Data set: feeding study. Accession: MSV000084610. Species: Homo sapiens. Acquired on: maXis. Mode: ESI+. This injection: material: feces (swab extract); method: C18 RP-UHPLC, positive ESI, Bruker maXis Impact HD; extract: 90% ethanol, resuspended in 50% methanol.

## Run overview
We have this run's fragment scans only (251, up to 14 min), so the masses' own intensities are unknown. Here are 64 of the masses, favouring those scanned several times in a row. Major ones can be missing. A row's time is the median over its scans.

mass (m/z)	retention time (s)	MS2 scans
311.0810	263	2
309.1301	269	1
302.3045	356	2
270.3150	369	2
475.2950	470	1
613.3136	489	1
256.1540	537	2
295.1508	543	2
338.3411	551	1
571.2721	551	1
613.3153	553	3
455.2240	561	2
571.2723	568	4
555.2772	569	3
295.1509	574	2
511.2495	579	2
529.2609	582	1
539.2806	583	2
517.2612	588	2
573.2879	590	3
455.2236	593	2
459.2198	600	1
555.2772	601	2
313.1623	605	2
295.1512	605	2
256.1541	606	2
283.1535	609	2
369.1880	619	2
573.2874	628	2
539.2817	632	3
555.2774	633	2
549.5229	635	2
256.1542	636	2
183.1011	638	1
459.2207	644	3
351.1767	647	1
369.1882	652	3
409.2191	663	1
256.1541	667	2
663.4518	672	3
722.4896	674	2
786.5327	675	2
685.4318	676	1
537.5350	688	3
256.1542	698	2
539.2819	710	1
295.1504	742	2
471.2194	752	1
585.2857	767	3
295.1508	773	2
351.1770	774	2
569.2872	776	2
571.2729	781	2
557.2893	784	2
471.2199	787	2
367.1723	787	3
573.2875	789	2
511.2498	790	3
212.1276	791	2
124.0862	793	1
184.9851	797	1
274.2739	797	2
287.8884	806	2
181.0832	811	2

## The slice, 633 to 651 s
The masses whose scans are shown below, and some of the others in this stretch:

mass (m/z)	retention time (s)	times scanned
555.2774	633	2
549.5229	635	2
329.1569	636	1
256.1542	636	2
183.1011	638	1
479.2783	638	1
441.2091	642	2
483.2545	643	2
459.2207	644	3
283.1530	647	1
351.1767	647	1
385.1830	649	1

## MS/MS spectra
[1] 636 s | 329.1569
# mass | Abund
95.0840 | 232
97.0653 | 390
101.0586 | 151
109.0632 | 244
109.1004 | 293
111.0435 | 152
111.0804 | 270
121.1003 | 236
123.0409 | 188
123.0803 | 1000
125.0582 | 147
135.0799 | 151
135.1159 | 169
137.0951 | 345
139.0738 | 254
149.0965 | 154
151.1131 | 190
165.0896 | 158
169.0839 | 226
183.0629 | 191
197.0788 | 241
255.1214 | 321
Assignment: Tentative composition C16H25O7+. This spectrum alone may not be enough to confirm it. Estimated probability 0.57.
Annotated peaks:
- 95.0840: C7H11+
- 97.0653: C6H9O+
- 101.0586: C5H9O2+
- 109.0632: C7H9O+
- 109.1004: C8H13+
- 111.0435: C6H7O2+
- 111.0804: C7H11O+
- 125.0582: C7H9O2+
- 135.0799: C9H11O+
- 135.1159: C10H15+
- 137.0951: C9H13O+
- 149.0965: C10H13O+
- 151.1131: C10H15O+
- 165.0896: C10H13O2+
Ranked candidates for C16H24O7 [M+H]+:
- Rhododendrin, CC(CCc1ccc(O)cc1)OC1OC(CO)C(O)C(O)C1O, p=0.20
- CC(O)CCc1ccc(OC2OC(CO)C(O)C(O)C2O)cc1, p=0.05
- something else, p=0.75

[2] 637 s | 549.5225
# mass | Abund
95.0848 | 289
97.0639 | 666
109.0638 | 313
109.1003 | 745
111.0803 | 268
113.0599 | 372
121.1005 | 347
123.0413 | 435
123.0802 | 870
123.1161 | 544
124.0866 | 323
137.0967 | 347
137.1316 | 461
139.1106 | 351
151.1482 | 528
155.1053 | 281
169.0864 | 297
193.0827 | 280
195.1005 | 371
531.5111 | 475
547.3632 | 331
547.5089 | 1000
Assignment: Candidate ion formulas, none certain: C36H69O3+, score 0.90. Assuming C36H69O3+: fragment formulas: 531.5111 C36H67O2+, 169.0864 C9H13O3+, 155.1053 C9H15O2+, 151.1482 C11H19+, 139.1106 C9H15O+, 137.1316 C10H17+, 137.0967 C9H13O+, 123.1161 C9H15+, 113.0599 C6H9O2+, 111.0803 C7H11O+, 109.1003 C8H13+, 109.0638 C7H9O+, 97.0639 C6H9O+, 95.0848 C7H11+. Losses from the precursor: H2O to 531.5111.

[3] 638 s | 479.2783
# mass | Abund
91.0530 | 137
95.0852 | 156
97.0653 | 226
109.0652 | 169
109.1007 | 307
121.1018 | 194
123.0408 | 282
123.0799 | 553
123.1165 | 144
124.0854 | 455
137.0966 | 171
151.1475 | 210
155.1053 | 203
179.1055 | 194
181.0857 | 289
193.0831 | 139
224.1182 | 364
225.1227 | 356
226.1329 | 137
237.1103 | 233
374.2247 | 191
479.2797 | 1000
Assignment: No annotation.

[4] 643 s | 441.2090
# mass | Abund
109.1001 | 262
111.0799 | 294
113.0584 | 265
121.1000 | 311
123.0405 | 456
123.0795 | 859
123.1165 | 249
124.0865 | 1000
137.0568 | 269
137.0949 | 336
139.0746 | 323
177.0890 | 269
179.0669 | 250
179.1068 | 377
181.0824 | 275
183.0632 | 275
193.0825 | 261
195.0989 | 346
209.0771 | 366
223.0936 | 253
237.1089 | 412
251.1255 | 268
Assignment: Candidate ion formulas, none certain: C20H34NaO9+, score 0.15.

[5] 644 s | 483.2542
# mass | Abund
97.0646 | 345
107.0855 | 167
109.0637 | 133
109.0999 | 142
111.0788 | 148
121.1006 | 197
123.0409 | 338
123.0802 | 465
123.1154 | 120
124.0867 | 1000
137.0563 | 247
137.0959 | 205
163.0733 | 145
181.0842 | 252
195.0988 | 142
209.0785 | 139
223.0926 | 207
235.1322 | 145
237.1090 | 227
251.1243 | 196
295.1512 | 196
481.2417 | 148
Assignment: Candidate ion formulas, none certain: C23H40NaO9+, score 0.10.

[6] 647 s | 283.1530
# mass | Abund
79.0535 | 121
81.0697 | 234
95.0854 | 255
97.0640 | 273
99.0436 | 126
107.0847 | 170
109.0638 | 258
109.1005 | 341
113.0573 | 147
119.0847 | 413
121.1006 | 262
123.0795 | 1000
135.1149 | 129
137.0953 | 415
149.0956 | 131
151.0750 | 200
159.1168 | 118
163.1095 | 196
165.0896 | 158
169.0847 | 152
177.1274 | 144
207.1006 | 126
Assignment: Likely artemisinin, CC1CCC2C(C)C(=O)OC3OC4(C)CCC1C32OO4 (C15H22O5, [M+H]+). Estimated probability 0.72.
Annotated peaks:
- 79.0535: C6H7+
- 81.0697: C6H9+
- 95.0854: C7H11+
- 97.0640: C6H9O+
- 99.0436: C5H7O2+
- 107.0847: C8H11+
- 109.0638: C7H9O+
- 109.1005: C8H13+
- 119.0847: C9H11+
- 137.0953: C9H13O+
- 149.0956: C10H13O+
- 151.0750: C9H11O2+
- 159.1168: C12H15+
- 165.0896: C10H13O2+
- 169.0847: C9H13O3+
- 177.1274: C12H17O+
- 207.1006: C12H15O3+
Ranked candidates for C15H22O5 [M+H]+:
- artemisinin, CC1CCC2C(C)C(=O)OC3OC4(C)CCC1C32OO4, p=0.72
- CC1CCC2CC(=O)OC3(C)OC4(C)CCC1C23OO4, p=0.05
- CC1CCC23OOC(C)(O2)C2OC3(C1)C(C)C(=O)C2C, p=0.04
- CC1COC2OC3(C)CCC4C(C)C(=O)CC1C24OO3, p=0.03
- something else, p=0.16

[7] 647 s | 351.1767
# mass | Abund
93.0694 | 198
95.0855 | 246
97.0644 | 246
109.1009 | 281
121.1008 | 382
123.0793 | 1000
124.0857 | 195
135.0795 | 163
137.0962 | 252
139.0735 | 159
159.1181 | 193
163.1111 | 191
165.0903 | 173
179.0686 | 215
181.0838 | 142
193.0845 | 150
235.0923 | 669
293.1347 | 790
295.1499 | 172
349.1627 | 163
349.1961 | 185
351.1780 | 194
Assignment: Tentative composition C17H28NaO6+. Estimated probability 0.72.
Annotated peaks:
- 93.0694: C7H9+
- 95.0855: C7H11+
- 97.0644: C6H9O+
- 109.1009: C8H13+
- 137.0962: C9H13O+
- 159.1181: C12H15+
- 163.1111: C11H15O+
- 235.0923: C11H16NaO4+
- 293.1347: C14H22NaO5+
- 351.1780: C17H28NaO6+ (precursor)

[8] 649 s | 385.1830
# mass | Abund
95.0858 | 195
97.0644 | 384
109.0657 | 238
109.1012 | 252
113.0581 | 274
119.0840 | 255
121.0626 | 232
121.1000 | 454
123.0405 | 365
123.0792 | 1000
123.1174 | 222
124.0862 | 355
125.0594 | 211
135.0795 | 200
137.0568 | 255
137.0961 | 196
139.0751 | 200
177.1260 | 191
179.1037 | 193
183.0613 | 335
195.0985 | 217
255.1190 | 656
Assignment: Candidate ion formulas, none certain: C17H30NaO8+, score 0.15. By mass alone: 123.1174 C9H15+, 95.0858 C7H11+.

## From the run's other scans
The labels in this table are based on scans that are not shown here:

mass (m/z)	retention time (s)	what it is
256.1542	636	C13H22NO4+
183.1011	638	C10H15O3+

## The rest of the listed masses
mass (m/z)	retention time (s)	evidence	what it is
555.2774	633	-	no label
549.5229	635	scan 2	no label
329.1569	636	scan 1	tentatively C16H25O7+
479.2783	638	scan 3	no label
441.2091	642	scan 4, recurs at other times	no label (perhaps background, or a peak's tail)
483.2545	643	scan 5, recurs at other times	no label (perhaps background, or a peak's tail)
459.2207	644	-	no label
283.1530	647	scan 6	likely artemisinin, C15H22O5 [M+H]+
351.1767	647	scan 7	tentatively C17H28NaO6+
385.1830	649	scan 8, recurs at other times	no label (perhaps background, or a peak's tail)